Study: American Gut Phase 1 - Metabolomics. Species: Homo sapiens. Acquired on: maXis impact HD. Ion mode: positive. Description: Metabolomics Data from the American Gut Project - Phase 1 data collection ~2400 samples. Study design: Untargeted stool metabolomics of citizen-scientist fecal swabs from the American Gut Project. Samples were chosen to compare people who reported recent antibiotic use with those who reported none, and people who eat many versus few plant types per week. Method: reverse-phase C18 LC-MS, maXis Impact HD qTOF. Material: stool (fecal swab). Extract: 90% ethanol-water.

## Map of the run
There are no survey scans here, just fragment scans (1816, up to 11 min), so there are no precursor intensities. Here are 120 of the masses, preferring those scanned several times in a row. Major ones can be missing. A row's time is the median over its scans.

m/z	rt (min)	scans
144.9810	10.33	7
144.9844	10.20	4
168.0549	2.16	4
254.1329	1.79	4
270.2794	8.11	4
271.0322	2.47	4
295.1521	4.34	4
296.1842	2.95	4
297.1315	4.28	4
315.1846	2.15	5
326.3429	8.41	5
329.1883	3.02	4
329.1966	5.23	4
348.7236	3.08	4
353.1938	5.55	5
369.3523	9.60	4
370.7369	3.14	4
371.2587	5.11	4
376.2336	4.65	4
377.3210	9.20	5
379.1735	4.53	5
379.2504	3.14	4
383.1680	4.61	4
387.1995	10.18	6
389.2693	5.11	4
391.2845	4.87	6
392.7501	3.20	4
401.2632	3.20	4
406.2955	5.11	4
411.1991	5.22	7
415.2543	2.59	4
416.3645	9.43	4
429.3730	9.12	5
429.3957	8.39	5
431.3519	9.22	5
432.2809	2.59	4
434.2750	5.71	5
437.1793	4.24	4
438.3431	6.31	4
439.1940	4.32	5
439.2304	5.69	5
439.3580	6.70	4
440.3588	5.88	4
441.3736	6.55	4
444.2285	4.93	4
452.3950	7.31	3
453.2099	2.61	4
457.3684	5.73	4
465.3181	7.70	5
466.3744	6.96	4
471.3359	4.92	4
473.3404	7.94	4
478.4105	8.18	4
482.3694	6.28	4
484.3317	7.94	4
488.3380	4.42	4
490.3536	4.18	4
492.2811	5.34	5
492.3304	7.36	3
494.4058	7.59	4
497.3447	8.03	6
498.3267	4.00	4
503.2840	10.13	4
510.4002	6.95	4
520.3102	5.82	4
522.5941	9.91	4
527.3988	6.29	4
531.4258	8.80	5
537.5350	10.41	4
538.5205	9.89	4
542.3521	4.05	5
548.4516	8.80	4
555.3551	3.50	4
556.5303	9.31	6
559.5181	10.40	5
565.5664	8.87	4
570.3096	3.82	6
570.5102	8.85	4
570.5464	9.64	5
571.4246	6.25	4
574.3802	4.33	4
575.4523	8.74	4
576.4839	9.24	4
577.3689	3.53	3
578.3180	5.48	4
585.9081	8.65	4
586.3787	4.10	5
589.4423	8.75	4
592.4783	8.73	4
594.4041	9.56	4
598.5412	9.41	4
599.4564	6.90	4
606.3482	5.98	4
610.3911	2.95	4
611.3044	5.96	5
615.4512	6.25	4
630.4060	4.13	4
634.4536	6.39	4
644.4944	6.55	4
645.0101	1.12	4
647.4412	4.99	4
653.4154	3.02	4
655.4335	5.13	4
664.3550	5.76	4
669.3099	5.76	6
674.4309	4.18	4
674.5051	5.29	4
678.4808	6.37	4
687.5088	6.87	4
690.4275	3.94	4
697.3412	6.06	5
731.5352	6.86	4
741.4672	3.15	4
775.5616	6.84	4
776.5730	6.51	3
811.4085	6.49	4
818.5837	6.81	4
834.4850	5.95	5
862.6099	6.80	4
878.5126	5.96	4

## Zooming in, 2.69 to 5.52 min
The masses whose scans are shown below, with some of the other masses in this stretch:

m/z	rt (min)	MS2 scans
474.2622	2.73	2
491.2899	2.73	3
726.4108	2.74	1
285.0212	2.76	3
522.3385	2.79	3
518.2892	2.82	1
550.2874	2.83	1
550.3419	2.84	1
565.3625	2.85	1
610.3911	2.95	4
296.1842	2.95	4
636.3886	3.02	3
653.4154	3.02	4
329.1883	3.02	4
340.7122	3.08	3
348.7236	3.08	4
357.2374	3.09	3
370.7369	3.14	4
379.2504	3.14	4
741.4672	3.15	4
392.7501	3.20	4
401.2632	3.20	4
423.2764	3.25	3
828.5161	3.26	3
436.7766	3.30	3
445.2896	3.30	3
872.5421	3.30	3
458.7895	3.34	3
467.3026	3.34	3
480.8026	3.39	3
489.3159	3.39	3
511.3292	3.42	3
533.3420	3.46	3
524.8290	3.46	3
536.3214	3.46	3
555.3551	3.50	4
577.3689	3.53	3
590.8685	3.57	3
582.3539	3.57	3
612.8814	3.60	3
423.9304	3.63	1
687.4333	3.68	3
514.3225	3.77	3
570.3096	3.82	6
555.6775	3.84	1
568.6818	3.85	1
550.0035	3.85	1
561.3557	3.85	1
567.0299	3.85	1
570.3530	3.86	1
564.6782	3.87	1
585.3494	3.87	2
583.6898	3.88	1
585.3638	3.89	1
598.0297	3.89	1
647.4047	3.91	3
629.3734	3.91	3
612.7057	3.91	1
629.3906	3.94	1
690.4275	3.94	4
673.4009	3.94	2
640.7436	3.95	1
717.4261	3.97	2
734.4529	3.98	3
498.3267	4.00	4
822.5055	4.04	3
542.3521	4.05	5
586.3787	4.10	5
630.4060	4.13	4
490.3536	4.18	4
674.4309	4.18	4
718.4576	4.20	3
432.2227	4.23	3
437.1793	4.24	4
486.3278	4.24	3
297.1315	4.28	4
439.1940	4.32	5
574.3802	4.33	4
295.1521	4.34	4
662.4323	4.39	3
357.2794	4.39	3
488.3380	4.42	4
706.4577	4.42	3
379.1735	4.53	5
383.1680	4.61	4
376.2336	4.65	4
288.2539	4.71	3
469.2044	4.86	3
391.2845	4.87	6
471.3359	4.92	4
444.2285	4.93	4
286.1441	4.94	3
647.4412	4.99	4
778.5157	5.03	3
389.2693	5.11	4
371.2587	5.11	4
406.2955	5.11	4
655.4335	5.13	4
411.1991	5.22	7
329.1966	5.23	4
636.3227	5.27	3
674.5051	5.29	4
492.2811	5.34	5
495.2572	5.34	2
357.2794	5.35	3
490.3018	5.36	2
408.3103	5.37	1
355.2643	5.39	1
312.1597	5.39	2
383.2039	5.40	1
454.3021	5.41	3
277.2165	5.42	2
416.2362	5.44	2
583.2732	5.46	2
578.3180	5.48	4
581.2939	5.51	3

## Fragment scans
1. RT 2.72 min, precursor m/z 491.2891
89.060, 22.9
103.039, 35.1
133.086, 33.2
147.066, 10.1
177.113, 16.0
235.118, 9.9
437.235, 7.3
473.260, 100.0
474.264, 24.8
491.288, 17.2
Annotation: Tentative composition C28H44O5P+. This spectrum alone may not be enough to confirm it.

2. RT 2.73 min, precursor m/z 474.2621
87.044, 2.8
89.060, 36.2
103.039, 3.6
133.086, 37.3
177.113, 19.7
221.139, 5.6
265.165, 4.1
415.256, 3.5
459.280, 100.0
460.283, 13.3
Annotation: Small ions: 89.060 C4H9O2+. Formula: undetermined. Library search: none.

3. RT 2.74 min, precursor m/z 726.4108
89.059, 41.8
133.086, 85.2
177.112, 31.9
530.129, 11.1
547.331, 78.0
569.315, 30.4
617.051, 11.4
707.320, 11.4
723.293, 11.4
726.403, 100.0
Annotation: Small ions: 89.059 C4H9O2+. Formula: undetermined. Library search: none.

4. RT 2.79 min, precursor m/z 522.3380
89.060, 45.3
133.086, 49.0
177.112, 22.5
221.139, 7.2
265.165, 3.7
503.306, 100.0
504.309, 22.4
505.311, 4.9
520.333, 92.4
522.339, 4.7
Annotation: Small ions: 89.060 C4H9O2+. Formula: undetermined. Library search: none.

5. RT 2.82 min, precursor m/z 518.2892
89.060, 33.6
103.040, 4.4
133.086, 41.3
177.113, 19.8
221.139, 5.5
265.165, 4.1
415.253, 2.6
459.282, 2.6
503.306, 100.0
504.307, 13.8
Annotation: Small ions: 89.060 C4H9O2+. Formula: undetermined. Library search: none.

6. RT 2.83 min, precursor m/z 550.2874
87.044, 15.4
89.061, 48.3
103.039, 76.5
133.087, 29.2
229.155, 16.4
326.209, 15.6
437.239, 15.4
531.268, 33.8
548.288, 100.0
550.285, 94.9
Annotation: Tentative composition C26H40N5O8+. This spectrum alone may not be enough to confirm it.
Annotated peaks: m/z 550.285 precursor; m/z 531.268 C26H37N5O7+•; m/z 437.239 C21H33N4O6+; m/z 229.155 C11H21N2O3+; m/z 103.039 C4H7O3+; m/z 87.044 C4H7O2+

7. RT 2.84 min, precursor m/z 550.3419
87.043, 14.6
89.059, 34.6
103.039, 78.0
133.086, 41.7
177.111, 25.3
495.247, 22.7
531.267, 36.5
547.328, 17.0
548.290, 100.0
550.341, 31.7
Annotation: C23H52NO13+; most likely C23H48O13 as [M+NH4]+. No structure assigned.
Annotated peaks: m/z 550.341 precursor; m/z 103.039 C4H7O3+; m/z 89.059 C4H9O2+; m/z 87.043 C4H7O2+

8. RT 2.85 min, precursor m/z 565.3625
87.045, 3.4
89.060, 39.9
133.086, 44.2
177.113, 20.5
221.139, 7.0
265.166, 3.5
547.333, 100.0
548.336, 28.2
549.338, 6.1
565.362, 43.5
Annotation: Small ions: 89.060 C4H9O2+. Formula: undetermined. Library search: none.

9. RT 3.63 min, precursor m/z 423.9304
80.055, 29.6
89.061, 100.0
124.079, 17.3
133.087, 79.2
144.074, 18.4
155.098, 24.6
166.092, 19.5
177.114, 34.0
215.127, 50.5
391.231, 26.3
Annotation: Formula: undetermined. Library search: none.

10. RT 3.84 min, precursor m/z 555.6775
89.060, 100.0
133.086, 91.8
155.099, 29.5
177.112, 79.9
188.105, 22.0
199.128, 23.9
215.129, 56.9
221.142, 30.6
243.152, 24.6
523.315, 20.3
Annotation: Small ions: 89.060 C4H9O2+. Formula: undetermined. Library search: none.

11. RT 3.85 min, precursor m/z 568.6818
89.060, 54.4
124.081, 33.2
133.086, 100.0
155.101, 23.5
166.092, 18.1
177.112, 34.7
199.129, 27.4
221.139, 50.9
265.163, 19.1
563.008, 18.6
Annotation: Small ions: 89.060 C4H9O2+. Formula: undetermined. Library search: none.

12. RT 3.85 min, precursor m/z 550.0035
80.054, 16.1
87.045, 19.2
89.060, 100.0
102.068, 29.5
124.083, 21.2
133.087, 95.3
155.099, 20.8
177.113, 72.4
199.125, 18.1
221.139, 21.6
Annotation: Small ions: 89.060 C4H9O2+, 87.045 C4H7O2+. Formula: undetermined. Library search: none.

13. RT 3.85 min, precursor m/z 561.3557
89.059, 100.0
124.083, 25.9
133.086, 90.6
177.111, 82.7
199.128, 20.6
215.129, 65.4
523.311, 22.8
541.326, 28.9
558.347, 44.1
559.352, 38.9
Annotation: Small ions: 89.059 C4H9O2+. Formula: undetermined. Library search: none.

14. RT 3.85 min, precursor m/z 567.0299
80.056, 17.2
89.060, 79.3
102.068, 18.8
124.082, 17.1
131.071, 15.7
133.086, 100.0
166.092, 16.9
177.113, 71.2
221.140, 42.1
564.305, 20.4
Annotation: Small ions: 89.060 C4H9O2+. Formula: undetermined. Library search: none.

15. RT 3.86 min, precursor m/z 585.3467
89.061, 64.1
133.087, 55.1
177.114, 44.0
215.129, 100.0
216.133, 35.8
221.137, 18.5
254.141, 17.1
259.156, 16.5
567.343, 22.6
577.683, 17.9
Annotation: Tentative composition C27H53O13+. This scan alone may not settle the call.

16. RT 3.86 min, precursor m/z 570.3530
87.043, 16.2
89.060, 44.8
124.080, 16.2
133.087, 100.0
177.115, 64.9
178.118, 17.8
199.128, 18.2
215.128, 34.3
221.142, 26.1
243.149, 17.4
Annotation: Tentative composition C30H53NO7P+. This scan alone may not settle the call.
Annotated peaks: m/z 221.142 C13H19NO2+•; m/z 215.128 C11H19O4+; m/z 87.043 C4H7O2+

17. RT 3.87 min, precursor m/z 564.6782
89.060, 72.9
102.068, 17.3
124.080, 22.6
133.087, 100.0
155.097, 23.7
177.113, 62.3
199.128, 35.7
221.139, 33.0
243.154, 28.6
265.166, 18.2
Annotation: Small ions: 89.060 C4H9O2+. Formula: undetermined. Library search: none.

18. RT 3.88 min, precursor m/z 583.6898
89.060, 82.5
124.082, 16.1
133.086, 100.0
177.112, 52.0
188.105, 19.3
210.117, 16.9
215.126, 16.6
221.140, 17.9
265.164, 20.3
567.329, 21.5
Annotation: Small ions: 89.060 C4H9O2+. Formula: undetermined. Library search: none.

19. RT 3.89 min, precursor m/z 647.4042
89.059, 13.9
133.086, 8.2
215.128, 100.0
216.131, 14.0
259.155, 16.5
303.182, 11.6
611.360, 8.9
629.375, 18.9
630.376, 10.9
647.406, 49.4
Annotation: Losses from the precursor: NH3 to 630.376. Small ions: 89.059 C4H9O2+. Formula: undetermined. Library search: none.

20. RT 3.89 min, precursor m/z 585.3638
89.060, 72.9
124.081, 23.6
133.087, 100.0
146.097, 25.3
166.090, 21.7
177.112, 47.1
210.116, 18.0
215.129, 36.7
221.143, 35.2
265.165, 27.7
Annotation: Small ions: 89.060 C4H9O2+. Formula: undetermined. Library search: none.

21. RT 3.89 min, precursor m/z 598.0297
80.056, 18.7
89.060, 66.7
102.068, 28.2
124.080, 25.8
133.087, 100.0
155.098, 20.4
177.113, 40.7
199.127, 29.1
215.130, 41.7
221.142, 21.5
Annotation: Small ions: 89.060 C4H9O2+. Formula: undetermined. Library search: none.

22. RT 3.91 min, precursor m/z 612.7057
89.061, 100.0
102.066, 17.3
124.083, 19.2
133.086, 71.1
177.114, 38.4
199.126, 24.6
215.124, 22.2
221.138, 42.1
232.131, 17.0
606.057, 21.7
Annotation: Small ions: 102.066 C3H8N3O+. Formula: undetermined. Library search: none.

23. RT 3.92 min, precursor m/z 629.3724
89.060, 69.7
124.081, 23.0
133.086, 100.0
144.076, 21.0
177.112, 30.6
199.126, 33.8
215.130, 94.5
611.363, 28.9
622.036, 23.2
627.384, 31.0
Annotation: Tentative composition C29H57O14+. This scan alone may not settle the call. Some main peaks are unassigned, so the spectrum may be mixed.

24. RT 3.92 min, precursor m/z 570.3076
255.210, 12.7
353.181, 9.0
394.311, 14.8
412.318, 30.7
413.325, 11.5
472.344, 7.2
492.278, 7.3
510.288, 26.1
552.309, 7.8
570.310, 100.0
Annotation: C29H48NO8S+; most likely C29H47NO8S as [M+H]+. No structure assigned. Likely class: Steroids and steroid derivatives.
Annotated peaks: m/z 570.310 precursor; m/z 510.288 C27H44NO6S+ loss of C2H4O2; m/z 492.278 C27H42NO5S+ loss of C2H6O3; m/z 472.344 C29H46NO4+ loss of H2O4S; m/z 353.181 C18H27NO6+•; m/z 255.210 C19H27+

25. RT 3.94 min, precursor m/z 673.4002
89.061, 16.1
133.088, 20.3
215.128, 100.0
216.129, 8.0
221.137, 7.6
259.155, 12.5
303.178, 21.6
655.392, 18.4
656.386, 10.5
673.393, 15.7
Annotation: Tentative composition C31H61O15+. This scan alone may not settle the call.
Annotated peaks: m/z 673.393 precursor; m/z 655.392 C31H59O14+ loss of H2O; m/z 303.178 C15H27O6+; m/z 221.137 C10H21O5+; m/z 215.128 C11H19O4+
Candidates for C31H60O15 [M+H]+, with the chance of each: C#CCOCCOCCOCCOCCOCCOCCOCCOCCOCCOCCOCCOCCOCCOCCO 10%; something else 90%

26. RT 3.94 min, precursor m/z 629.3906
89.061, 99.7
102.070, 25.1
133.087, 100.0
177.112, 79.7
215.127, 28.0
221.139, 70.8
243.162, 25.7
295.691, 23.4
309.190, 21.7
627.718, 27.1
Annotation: Tentative composition C33H57O11+. This spectrum alone may not be enough to confirm it.

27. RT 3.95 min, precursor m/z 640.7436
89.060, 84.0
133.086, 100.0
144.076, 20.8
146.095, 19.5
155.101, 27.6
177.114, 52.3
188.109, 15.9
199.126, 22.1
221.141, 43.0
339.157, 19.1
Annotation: Small ions: 144.076 C5H10N3O2+, 89.060 C4H9O2+. Formula: undetermined. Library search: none.

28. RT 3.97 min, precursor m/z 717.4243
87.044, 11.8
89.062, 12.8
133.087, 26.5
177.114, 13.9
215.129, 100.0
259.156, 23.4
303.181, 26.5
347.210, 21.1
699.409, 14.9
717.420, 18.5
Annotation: Ion formula C33H65O16+; adduct and structure open. This scan alone may not settle the call.

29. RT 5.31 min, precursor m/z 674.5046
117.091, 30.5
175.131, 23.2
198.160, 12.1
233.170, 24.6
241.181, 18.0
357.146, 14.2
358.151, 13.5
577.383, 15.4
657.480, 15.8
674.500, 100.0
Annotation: Tentative composition C33H72NO12+. This scan alone may not settle the call.

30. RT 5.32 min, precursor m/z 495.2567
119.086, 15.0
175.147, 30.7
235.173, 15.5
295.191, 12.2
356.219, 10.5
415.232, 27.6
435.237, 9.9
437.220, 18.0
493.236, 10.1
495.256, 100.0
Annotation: Tentative composition C24H40NaO9+. This scan alone may not settle the call.
Annotated peaks: m/z 495.256 precursor; m/z 415.232 C21H35O8+ loss of C3H5NaO; m/z 356.219 C19H32O6+•; m/z 295.191 C17H27O4+; m/z 175.147 C13H19+; m/z 119.086 C9H11+

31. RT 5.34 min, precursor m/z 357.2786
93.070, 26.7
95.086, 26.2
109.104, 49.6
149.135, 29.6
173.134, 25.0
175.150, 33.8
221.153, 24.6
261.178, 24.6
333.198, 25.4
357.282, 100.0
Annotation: Tentative composition C24H37O2+.

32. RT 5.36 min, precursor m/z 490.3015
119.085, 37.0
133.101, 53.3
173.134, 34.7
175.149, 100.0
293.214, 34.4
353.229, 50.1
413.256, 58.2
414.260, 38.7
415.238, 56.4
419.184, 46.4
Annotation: Tentative composition C24H44NO9+. This scan alone may not settle the call.

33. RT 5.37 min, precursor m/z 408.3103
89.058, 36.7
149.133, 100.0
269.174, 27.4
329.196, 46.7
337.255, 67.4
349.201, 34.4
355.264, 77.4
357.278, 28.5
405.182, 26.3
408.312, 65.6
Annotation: Tentative composition C24H42NO4+.

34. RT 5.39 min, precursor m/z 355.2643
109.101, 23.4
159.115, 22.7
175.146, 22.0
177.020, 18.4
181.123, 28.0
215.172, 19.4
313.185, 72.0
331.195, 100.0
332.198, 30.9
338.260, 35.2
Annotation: Small ions: 109.101 C8H13+. Formula: undetermined. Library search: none.

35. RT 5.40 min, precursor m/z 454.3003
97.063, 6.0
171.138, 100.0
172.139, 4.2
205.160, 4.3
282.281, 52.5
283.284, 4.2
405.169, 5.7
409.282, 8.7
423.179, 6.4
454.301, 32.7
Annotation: C21H44NO9+; most likely C21H40O9 as [M+NH4]+. No structure assigned. This scan alone may not settle the call.
Annotated peaks: m/z 454.301 precursor; m/z 171.138 C10H19O2+
Candidates for C21H40O9 [M+NH4]+, with the chance of each: CCCCCCCC(=O)OCCOCCOCCOCCOCCOCC(=O)OC 21%; CCCCCCCC(=O)OCCOCCOCCOCCOCCOCCC(=O)O 20%; something else 59%

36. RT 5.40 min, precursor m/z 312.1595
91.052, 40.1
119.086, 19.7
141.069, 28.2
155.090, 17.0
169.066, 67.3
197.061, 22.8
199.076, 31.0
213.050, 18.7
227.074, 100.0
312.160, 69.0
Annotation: Ion formula C19H22NO3+; adduct and structure open.

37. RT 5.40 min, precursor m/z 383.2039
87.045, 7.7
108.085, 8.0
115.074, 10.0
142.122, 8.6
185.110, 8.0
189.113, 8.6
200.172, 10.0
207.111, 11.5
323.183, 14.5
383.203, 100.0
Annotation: Tentative composition C18H32NaO7+. This scan alone may not settle the call.

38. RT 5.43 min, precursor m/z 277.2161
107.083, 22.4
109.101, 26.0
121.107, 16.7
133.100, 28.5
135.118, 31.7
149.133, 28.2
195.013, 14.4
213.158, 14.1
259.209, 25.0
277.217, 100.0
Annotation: Ion formula C18H29O2+; adduct and structure open.

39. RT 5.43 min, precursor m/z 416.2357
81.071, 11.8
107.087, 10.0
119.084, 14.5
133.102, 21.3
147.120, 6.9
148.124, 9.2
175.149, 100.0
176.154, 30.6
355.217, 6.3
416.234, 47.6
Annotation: Tentative composition C23H34N3O2S+. This scan alone may not settle the call.

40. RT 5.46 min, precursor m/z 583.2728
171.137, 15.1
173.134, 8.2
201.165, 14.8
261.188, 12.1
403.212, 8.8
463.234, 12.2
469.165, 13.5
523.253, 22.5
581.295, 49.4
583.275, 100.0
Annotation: Tentative composition C27H44NaO12+. This scan alone may not settle the call.

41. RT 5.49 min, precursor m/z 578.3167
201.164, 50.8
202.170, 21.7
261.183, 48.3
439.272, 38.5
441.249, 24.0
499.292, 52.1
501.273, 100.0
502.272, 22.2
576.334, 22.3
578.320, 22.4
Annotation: Tentative composition C27H48NO12+. This scan alone may not settle the call.
Annotated peaks: m/z 578.320 precursor; m/z 499.292 C26H43O9+ loss of CH5NO3; m/z 441.249 C23H37O8+; m/z 261.183 C17H25O2+; m/z 201.164 C15H21+

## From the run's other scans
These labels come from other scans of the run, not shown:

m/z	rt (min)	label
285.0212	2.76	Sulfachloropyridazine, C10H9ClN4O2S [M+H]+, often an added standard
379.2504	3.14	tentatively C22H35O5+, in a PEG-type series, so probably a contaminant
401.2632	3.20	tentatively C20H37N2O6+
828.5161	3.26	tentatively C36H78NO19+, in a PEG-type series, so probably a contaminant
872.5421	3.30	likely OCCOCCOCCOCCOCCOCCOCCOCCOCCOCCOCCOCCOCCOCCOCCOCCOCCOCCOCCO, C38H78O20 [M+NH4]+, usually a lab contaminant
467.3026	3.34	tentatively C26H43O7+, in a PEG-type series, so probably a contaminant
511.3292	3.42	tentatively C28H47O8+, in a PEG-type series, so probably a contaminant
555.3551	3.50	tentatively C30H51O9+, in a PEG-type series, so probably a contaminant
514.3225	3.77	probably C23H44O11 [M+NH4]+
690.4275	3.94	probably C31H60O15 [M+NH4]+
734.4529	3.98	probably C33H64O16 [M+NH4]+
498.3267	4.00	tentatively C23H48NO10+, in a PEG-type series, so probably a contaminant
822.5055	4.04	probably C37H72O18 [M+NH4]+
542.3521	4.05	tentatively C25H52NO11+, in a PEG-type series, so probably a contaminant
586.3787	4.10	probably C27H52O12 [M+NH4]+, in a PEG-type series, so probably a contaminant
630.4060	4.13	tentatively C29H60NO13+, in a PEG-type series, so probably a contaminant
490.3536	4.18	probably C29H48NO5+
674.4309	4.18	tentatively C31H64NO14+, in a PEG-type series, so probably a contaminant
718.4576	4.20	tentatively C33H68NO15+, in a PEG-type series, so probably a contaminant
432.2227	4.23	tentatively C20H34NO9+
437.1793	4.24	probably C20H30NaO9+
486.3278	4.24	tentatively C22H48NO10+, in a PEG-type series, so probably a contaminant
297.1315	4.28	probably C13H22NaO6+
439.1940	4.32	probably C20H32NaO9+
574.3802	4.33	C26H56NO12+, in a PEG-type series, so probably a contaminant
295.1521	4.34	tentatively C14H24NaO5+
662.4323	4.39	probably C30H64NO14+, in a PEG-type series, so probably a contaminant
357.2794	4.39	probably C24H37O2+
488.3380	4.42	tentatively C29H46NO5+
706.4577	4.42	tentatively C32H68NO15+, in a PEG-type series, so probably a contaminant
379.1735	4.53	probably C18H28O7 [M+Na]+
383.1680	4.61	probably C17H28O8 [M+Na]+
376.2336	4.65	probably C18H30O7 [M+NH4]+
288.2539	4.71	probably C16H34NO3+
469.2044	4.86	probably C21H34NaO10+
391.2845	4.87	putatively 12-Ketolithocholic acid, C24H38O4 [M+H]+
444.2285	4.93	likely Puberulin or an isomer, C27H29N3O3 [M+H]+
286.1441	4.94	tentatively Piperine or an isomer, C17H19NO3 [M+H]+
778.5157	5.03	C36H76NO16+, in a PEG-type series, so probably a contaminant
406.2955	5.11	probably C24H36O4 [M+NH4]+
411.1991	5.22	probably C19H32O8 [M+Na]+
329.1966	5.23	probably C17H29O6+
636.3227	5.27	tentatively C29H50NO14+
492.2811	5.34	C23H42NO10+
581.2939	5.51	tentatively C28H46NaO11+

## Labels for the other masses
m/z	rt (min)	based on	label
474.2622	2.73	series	probably an ethoxylated polymer, one of a series with steps of C2H4O
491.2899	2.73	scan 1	tentatively C28H44O5P+
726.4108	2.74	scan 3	unknown
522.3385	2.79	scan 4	unknown
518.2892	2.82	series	probably an ethoxylated polymer, one of a series with steps of C2H4O
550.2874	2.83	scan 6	tentatively C26H40N5O8+
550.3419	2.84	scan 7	probably C23H48O13 [M+NH4]+
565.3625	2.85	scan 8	unknown
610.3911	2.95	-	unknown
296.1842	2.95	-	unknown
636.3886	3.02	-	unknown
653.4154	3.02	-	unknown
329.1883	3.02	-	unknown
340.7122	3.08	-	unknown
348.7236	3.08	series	probably an ethoxylated polymer, one of a series with steps of C2H4O
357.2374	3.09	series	probably an ethoxylated polymer, one of a series with steps of C2H4O
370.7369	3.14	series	probably an ethoxylated polymer, one of a series with steps of C2H4O
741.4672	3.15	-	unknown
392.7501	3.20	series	probably an ethoxylated polymer, one of a series with steps of C2H4O
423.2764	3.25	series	probably an ethoxylated polymer, one of a series with steps of C2H4O
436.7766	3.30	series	probably an ethoxylated polymer, one of a series with steps of C2H4O
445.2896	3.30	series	probably an ethoxylated polymer, one of a series with steps of C2H4O
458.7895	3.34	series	probably an ethoxylated polymer, one of a series with steps of C2H4O
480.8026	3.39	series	probably an ethoxylated polymer, one of a series with steps of C2H4O
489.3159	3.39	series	probably an ethoxylated polymer, one of a series with steps of C2H4O
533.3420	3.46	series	probably an ethoxylated polymer, one of a series with steps of C2H4O
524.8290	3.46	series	probably an ethoxylated polymer, one of a series with steps of C2H4O
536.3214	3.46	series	probably an ethoxylated polymer, one of a series with steps of C2H4O
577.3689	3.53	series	probably an ethoxylated polymer, one of a series with steps of C2H4O
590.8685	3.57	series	probably an ethoxylated polymer, one of a series with steps of C2H4O
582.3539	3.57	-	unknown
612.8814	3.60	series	probably an ethoxylated polymer, one of a series with steps of C2H4O
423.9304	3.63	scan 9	unknown
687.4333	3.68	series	probably an ethoxylated polymer, one of a series with steps of C2H4O
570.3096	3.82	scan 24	probably C29H47NO8S [M+H]+
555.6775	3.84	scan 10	unknown
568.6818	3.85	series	probably an ethoxylated polymer, one of a series with steps of C2H4O
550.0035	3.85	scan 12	unknown
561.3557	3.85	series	probably an ethoxylated polymer, one of a series with steps of C2H4O
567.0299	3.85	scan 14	unknown
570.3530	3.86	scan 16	tentatively C30H53NO7P+
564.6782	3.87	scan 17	unknown
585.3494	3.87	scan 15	tentatively C27H53O13+, in a PEG-type series, so probably a contaminant
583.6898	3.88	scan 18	unknown
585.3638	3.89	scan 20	unknown
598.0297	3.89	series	probably an ethoxylated polymer, one of a series with steps of C2H4O
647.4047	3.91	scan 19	unknown
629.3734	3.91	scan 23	tentatively C29H57O14+ (the spectrum may be mixed), in a PEG-type series, so probably a contaminant
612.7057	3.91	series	probably an ethoxylated polymer, one of a series with steps of C2H4O
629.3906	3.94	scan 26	tentatively C33H57O11+
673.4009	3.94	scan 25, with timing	probably [M+H]+ of the molecule that gives 690.4275 (C31H60O15)
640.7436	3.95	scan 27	unknown
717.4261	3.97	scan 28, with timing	probably [M+H]+ of the molecule that gives 734.4529 (C33H64O16)
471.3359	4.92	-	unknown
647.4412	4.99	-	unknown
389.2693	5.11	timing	probably [M+H]+ of the molecule that gives 406.2955 (C24H36O4)
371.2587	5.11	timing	probably [M+H-H2O]+ of the molecule that gives 406.2955 (C24H36O4)
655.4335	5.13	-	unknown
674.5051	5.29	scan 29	tentatively C33H72NO12+
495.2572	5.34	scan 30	tentatively C24H40NaO9+
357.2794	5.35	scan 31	tentatively C24H37O2+
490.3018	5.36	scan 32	tentatively C24H44NO9+
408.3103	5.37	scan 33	tentatively C24H42NO4+
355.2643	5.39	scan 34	unknown
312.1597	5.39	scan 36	probably C19H22NO3+
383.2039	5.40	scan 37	tentatively C18H32NaO7+
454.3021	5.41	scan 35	probably C21H40O9 [M+NH4]+
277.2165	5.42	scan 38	probably C18H29O2+
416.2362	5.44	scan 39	tentatively C23H34N3O2S+
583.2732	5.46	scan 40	tentatively C27H44NaO12+
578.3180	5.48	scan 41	tentatively C27H48NO12+

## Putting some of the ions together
- At 3.94 min, 2 masses probably come from one molecule, C31H60O15: 690.4275 [M+NH4]+ and 673.4009 [M+H]+.
- At 3.98 min, 2 masses probably come from one molecule, C33H64O16: 734.4529 [M+NH4]+ and 717.4261 [M+H]+.
- At 5.11 min, 3 masses probably come from one molecule, C24H36O4: 406.2955 [M+NH4]+, 389.2693 [M+H]+ and 371.2587 [M+H-H2O]+.